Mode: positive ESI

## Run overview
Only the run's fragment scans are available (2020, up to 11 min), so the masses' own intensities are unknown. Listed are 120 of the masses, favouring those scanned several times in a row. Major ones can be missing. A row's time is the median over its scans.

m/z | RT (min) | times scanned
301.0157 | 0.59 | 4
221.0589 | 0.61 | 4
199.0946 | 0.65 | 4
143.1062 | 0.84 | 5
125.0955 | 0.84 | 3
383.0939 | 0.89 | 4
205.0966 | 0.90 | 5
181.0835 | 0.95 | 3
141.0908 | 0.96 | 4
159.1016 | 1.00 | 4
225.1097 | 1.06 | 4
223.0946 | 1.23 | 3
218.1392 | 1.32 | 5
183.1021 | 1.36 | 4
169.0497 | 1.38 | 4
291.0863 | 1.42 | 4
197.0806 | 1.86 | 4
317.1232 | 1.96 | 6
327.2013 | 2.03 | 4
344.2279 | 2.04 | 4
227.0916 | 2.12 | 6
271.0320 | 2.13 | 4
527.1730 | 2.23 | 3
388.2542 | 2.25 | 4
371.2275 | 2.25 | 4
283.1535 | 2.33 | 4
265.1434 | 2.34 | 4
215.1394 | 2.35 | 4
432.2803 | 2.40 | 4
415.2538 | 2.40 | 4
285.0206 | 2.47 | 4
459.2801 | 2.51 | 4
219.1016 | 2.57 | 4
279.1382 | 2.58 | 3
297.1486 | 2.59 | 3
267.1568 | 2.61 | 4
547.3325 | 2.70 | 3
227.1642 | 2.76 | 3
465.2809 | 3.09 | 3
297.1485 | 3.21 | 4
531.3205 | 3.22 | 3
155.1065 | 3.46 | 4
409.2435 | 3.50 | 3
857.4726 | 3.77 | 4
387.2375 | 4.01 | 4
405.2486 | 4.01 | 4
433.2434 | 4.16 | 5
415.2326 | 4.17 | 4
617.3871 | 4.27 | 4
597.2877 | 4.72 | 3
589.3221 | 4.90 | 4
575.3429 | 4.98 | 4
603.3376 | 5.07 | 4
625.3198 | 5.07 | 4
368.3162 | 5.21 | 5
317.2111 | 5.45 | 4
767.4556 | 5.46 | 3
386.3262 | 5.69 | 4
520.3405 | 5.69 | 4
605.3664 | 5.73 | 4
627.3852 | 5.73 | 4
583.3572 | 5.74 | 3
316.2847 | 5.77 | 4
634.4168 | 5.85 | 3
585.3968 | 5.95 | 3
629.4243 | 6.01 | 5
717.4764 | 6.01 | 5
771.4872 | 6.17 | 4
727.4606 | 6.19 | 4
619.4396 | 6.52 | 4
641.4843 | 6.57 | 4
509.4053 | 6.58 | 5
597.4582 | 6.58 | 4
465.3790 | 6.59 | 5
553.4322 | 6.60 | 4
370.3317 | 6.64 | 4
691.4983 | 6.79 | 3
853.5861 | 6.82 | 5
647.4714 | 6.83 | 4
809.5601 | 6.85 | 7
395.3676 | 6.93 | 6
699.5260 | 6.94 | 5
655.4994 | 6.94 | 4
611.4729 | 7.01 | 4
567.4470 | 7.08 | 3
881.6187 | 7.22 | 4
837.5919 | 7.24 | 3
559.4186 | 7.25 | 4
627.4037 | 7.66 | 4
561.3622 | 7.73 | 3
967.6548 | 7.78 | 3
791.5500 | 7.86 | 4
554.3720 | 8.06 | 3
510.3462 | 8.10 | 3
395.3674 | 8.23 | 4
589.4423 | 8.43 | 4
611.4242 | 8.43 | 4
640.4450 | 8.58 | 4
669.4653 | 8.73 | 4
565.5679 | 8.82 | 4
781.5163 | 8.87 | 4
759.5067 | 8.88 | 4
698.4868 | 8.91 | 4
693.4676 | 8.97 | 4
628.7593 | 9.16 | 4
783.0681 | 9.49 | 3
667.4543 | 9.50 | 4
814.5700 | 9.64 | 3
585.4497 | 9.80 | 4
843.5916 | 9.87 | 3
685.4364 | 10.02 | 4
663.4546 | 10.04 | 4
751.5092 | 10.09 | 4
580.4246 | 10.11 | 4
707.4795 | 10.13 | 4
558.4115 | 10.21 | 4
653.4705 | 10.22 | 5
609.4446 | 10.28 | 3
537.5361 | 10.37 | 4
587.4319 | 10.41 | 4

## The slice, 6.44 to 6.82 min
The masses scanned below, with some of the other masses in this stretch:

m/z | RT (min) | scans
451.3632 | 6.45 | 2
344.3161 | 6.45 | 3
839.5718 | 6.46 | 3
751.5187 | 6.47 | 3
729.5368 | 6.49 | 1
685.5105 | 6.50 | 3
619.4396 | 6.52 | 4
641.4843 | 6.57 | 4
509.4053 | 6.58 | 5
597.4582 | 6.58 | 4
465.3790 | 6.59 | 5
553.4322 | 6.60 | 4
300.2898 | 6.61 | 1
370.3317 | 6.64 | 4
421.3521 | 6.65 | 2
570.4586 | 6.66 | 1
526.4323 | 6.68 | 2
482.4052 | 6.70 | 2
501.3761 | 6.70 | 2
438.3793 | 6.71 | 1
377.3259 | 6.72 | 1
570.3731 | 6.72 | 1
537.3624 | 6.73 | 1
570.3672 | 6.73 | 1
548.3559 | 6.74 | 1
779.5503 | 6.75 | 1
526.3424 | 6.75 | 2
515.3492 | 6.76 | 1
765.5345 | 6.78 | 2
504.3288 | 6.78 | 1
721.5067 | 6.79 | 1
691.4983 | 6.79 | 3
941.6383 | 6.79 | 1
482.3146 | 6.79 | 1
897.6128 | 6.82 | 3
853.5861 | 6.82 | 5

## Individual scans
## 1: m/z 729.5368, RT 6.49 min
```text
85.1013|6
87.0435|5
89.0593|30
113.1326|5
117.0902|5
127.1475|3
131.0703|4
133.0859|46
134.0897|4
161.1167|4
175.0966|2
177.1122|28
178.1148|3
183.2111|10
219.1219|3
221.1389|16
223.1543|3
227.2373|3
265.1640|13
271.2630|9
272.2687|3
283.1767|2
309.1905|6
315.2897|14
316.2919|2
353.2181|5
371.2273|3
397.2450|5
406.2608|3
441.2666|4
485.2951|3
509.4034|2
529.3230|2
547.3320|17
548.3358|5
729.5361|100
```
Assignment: [M+H]+ of C37H76O13; a weak lead is CCCCCCCCCCCCCOCCOCCOCCOCCOCCOCCOCCOCCOCCOCCOCCOCCO or something close to it. Likely class: Organooxygen compounds.
Ranked candidates for C37H76O13 [M+H]+: CCCCCCCCCCCCCOCCOCCOCCOCCOCCOCCOCCOCCOCCOCCOCCOCCO (0.36); CC(C)CCCCCCCCCCOCCOCCOCCOCCOCCOCCOCCOCCOCCOCCOCCOCCO (0.06); CCCCCCC(CCCCC)COCCOCCOCCOCCOCCOCCOCCOCCOCCOCCOCCOCCO (0.05); CCCCCCCC(CCCCC)OCCOCCOCCOCCOCCOCCOCCOCCOCCOCCOCCOCCO (0.04); other (0.49)

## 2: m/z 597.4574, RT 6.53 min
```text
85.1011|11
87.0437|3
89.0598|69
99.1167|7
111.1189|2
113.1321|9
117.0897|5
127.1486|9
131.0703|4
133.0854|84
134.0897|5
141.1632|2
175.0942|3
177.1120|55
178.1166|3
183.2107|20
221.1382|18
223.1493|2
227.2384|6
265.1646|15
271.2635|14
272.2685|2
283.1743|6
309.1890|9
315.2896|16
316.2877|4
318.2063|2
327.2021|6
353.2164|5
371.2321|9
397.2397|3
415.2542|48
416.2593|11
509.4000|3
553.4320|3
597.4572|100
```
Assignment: Ion C31H65O10+, likely [M+H]+ of C31H64O10; structure open. Likely class: Organooxygen compounds.
Ranked candidates for C31H64O10 [M+H]+: CCCCCCCCCCCCCOCCOCCOCCOCCOCCOCCOCCOCCOCCO (0.35); CCCCCCCCCCC(C)COCCOCCOCCOCCOCCOCCOCCOCCOCCO (0.04); CC(C)CCCCCCCCCCOCCOCCOCCOCCOCCOCCOCCOCCOCCO (0.04); CCCCCCCC(CCCCC)OCCOCCOCCOCCOCCOCCOCCOCCOCCO (0.03); other (0.54)

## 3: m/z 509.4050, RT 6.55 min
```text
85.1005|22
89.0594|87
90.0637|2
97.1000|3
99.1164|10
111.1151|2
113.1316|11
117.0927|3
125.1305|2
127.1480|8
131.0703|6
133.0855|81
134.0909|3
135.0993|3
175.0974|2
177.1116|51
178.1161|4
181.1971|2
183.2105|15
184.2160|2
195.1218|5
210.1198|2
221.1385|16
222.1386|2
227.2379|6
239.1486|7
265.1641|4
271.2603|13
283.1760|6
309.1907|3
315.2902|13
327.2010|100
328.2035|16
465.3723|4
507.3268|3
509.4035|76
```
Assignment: Ion C27H57O8+, likely [M+H]+ of C27H56O8; structure open.
Ranked candidates for C27H56O8 [M+H]+: CCCCCCCCCCCCCOCCOCCOCCOCCOCCOCCOCCO (0.27); CC(C)CCCCCCCCCCOCCOCCOCCOCCOCCOCCOCCO (0.11); other (0.62)

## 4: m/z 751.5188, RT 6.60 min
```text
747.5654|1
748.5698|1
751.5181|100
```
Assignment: Appears at about the same time as scan 1, and the two masses fit one molecule, C37H76O13, as [M+H]+ there and [M+Na]+ here. The ion is then C37H76NaO13+.

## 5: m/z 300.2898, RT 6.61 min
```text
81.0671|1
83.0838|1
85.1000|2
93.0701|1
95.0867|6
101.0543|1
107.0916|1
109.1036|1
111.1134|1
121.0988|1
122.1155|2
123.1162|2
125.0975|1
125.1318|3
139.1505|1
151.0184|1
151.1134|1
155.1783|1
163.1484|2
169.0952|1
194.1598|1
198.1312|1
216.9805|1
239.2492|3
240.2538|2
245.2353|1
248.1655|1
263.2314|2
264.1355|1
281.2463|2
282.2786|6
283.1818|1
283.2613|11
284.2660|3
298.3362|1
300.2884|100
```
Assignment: Mass differences fit H2O to 282.2786. The ion is C18H38NO2+.

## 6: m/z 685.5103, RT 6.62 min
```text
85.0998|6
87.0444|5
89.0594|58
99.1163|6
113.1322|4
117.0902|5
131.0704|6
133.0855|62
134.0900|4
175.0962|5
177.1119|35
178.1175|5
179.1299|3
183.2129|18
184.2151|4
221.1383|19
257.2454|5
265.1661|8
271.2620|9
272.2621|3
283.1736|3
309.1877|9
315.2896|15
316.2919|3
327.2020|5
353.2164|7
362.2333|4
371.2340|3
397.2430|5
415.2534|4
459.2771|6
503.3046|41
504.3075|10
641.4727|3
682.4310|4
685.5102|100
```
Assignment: [M+H]+ of C35H72O12; a weak lead is CCCCCCCCCCCCCOCCOCCOCCOCCOCCOCCOCCOCCOCCOCCOCCO or something close to it. Likely class: Organooxygen compounds.
Ranked candidates for C35H72O12 [M+H]+: CCCCCCCCCCCCCOCCOCCOCCOCCOCCOCCOCCOCCOCCOCCOCCO (0.37); CC(C)CCCCCCCCCCOCCOCCOCCOCCOCCOCCOCCOCCOCCOCCOCCO (0.04); other (0.59)

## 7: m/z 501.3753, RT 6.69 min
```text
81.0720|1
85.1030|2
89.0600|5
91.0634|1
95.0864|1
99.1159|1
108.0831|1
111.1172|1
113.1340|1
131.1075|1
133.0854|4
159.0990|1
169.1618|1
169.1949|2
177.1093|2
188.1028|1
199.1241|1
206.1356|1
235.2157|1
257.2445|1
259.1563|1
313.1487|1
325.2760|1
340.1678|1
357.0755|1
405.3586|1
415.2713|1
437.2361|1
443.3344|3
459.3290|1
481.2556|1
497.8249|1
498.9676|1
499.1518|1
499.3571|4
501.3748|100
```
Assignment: Mass differences fit C3H6 to 459.3290. Best ion formula, uncertain: C26H54NaO7+. This scan alone may not settle the call.

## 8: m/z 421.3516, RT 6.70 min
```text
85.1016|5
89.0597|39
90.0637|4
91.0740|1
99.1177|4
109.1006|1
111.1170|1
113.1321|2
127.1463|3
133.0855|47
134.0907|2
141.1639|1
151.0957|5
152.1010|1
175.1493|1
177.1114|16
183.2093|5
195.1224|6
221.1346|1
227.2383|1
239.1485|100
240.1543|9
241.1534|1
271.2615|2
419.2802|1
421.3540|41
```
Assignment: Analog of Laureth-5 (CCCCCCCCCCCCOCCOCCOCCOCCOCCO); mass difference +14.0157, +CH2. Likely C23H48O6, observed as [M+H]+. Probably one more CH2 (methylated form or homolog); the site is not known. The formula is firmer than the structure.

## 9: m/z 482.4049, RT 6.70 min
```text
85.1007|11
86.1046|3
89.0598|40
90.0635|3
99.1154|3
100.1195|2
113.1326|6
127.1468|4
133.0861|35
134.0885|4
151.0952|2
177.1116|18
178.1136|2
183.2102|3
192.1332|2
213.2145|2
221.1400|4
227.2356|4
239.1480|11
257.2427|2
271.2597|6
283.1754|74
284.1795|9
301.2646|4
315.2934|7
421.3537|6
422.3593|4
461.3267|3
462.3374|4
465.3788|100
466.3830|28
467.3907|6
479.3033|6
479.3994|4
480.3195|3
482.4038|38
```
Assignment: Mass differences fit NH3 to 465.3788. Ion C25H56NO7+, likely [M+NH4]+ of C25H52O7; structure open.
Ranked candidates for C25H52O7 [M+NH4]+: CCCCCCCCCCCCCOCCOCCOCCOCCOCCOCCO (0.33); CC(C)CCCCCCCCCCOCCOCCOCCOCCOCCOCCO (0.15); other (0.52)

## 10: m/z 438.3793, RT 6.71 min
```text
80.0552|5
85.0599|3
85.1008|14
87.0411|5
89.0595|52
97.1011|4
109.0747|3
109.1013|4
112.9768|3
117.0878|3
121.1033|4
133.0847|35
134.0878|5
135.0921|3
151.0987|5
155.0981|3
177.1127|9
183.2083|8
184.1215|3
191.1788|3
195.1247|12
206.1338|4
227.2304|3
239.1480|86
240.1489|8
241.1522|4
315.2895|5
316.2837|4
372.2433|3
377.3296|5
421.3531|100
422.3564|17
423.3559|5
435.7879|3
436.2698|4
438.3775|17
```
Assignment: Elutes with scan 8, and the two masses fit one molecule, C23H48O6, as [M+H]+ there and [M+NH4]+ here. So this ion is probably C23H52NO6+.

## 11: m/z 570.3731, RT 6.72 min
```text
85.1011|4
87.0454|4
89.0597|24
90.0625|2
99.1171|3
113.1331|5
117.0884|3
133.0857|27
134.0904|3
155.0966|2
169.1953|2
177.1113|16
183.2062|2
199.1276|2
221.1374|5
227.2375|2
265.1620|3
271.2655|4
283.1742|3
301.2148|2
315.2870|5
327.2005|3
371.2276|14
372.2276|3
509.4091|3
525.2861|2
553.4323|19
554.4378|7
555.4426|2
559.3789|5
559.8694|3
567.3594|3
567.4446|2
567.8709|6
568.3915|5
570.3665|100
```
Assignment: By mass alone: 133.0857 C6H13O3+, 113.1331 C8H17+, 99.1171 C7H15+, 89.0597 C4H9O2+, 85.1011 C6H13+. Often a marker: 133.0857 (polyethylene glycol unit), 89.0597 (polyethylene glycol unit); isomers are possible. No confident formula. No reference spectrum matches.

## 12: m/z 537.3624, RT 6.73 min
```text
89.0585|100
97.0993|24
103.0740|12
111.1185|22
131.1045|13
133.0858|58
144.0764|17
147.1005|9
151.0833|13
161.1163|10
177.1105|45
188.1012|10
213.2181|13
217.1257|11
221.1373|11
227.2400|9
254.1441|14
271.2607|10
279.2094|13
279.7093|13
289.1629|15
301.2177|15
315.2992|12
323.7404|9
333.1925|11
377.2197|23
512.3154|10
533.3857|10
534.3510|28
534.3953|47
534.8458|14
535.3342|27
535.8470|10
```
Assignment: By mass alone: 144.0764 C5H10N3O2+, 133.0858 C6H13O3+. Often a marker: 133.0858 (polyethylene glycol unit); isomers are possible. No confident formula. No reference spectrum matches.

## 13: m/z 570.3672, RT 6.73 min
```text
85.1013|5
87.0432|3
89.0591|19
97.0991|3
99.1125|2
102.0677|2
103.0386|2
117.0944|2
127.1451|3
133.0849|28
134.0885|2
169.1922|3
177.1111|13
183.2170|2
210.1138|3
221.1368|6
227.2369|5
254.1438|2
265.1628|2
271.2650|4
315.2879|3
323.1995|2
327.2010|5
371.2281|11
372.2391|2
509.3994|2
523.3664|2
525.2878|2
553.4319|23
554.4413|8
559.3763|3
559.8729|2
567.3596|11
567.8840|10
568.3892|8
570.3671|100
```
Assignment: By mass alone: 103.0386 C4H7O3+, 89.0591 C4H9O2+, 85.1013 C6H13+. Often a marker: 89.0591 (polyethylene glycol unit); isomers are possible. No confident formula. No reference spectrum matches.

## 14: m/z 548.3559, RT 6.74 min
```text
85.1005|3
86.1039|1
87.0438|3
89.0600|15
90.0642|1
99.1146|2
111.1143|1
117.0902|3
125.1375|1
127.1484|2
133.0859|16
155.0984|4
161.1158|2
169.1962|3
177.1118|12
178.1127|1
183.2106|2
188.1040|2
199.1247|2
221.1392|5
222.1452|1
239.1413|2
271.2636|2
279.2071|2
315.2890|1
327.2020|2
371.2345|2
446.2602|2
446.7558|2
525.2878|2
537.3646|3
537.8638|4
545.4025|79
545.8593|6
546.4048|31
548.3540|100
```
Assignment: By mass alone: 133.0859 C6H13O3+, 89.0600 C4H9O2+. Often a marker: 133.0859 (polyethylene glycol unit), 89.0600 (polyethylene glycol unit); isomers are possible. No confident formula. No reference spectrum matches.

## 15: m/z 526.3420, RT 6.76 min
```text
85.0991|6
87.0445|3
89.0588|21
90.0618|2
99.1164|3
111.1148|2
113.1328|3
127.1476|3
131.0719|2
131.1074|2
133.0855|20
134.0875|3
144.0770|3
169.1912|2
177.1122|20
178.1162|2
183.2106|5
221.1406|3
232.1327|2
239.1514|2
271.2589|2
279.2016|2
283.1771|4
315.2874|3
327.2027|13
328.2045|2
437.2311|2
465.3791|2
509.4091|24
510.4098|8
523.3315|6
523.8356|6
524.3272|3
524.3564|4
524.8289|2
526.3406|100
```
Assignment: By mass alone: 127.1476 C9H19+, 113.1328 C8H17+, 99.1164 C7H15+, 87.0445 C4H7O2+. No confident formula. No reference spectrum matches.

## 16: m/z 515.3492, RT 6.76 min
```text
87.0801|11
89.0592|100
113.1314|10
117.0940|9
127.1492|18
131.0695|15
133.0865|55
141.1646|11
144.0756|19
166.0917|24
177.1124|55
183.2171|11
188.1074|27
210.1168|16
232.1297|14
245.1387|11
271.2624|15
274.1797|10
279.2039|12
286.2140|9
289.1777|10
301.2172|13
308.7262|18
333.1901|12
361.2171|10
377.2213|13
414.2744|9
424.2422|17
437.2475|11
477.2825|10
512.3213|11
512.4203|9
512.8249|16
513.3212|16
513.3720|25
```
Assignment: Best ion formula, uncertain: C28H52O6P+. This scan alone may not settle the call.

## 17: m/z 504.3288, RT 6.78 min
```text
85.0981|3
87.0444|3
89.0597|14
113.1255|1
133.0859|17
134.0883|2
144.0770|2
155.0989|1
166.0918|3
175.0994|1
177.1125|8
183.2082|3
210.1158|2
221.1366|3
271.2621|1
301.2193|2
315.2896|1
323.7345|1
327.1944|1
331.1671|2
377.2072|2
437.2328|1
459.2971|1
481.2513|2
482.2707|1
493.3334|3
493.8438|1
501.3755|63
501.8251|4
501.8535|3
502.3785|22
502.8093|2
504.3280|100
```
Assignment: By mass alone: 133.0859 C6H13O3+, 89.0597 C4H9O2+, 87.0444 C4H7O2+. Often a marker: 133.0859 (polyethylene glycol unit), 89.0597 (polyethylene glycol unit); isomers are possible. No confident formula. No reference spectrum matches.

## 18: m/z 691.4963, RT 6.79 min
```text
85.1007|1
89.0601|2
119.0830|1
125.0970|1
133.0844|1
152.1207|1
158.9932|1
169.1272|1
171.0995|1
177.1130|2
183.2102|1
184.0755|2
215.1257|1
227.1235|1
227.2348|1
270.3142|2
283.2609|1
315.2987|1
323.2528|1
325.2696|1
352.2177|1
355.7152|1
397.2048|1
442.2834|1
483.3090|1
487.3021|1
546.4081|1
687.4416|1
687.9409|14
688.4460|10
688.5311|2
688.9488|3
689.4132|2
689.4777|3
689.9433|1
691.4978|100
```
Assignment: By mass alone: 89.0601 C4H9O2+, 85.1007 C6H13+. Often a marker: 89.0601 (polyethylene glycol unit); isomers are possible. No confident formula. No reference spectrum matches.

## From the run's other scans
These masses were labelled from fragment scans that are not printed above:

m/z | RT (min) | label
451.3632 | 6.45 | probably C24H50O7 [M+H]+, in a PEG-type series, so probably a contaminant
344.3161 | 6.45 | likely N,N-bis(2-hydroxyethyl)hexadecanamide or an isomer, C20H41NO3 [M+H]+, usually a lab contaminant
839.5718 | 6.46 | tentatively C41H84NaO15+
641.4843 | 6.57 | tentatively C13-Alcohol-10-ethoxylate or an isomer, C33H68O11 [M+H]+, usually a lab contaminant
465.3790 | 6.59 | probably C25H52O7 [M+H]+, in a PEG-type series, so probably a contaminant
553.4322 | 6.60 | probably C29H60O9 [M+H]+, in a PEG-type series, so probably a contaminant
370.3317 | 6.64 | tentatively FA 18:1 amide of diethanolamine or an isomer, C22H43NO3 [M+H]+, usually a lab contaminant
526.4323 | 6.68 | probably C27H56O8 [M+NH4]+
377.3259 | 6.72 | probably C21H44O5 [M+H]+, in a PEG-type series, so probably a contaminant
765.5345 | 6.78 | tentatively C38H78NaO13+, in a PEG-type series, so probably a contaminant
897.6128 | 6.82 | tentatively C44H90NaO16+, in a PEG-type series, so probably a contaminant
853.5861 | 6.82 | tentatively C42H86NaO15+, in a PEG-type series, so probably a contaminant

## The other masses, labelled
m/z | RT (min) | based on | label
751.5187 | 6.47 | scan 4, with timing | probably [M+Na]+ of the molecule that gives 729.5368 (C37H76O13), usually a lab contaminant
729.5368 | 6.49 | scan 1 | tentatively CCCCCCCCCCCCCOCCOCCOCCOCCOCCOCCOCCOCCOCCOCCOCCOCCO or an isomer, C37H76O13 [M+H]+, usually a lab contaminant
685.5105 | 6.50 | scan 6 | tentatively CCCCCCCCCCCCCOCCOCCOCCOCCOCCOCCOCCOCCOCCOCCOCCO or an isomer, C35H72O12 [M+H]+, usually a lab contaminant
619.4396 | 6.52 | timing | probably [M+Na]+ of the molecule that gives 597.4582 (C31H64O10), in a PEG-type series, so probably a contaminant
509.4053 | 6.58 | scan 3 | probably C27H56O8 [M+H]+, in a PEG-type series, so probably a contaminant
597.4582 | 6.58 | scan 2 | probably C31H64O10 [M+H]+, in a PEG-type series, so probably a contaminant
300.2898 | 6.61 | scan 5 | probably C18H38NO2+
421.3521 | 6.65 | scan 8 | probably C23H48O6 [M+H]+, in a PEG-type series, so probably a contaminant
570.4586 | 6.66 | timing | probably [M+NH4]+ of the molecule that gives 553.4322 (C29H60O9), in a PEG-type series, so probably a contaminant
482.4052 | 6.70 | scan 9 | probably C25H52O7 [M+NH4]+
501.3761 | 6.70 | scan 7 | tentatively C26H54NaO7+
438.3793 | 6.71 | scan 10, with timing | probably [M+NH4]+ of the molecule that gives 421.3521 (C23H48O6), in a PEG-type series, so probably a contaminant
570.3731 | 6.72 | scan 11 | not assigned
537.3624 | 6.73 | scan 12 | not assigned
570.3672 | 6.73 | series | probably a PEG-type polymer or detergent, one of a series with steps of C2H4O
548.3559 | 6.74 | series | probably a PEG-type polymer or detergent, one of a series with steps of C2H4O
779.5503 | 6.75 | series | probably a PEG-type polymer or detergent, one of a series with steps of C2H4O
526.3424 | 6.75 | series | probably a PEG-type polymer or detergent, one of a series with steps of C2H4O
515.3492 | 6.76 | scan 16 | tentatively C28H52O6P+
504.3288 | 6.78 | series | probably a PEG-type polymer or detergent, one of a series with steps of C2H4O
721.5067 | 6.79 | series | probably a PEG-type polymer or detergent, one of a series with steps of C2H4O
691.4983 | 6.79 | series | probably a PEG-type polymer or detergent, one of a series with steps of C2H4O
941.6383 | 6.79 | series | probably a PEG-type polymer or detergent, one of a series with steps of C2H4O
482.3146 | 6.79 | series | probably a PEG-type polymer or detergent, one of a series with steps of C2H4O

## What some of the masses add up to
- At 6.49 min, 2 masses probably come from one molecule, tentatively CCCCCCCCCCCCCOCCOCCOCCOCCOCCOCCOCCOCCOCCOCCOCCOCCO or an isomer (C37H76O13), usually a lab contaminant: 729.5368 [M+H]+ and 751.5187 [M+Na]+.
- At 6.58 min, 2 masses probably come from one molecule, C31H64O10, in a PEG-type series, so probably a contaminant: 597.4582 [M+H]+ and 619.4396 [M+Na]+.
- At 6.60 min, 2 masses probably come from one molecule, C29H60O9, in a PEG-type series, so probably a contaminant: 553.4322 [M+H]+ and 570.4586 [M+NH4]+.
- At 6.65 min, 2 masses probably come from one molecule, C23H48O6, in a PEG-type series, so probably a contaminant: 421.3521 [M+H]+ and 438.3793 [M+NH4]+.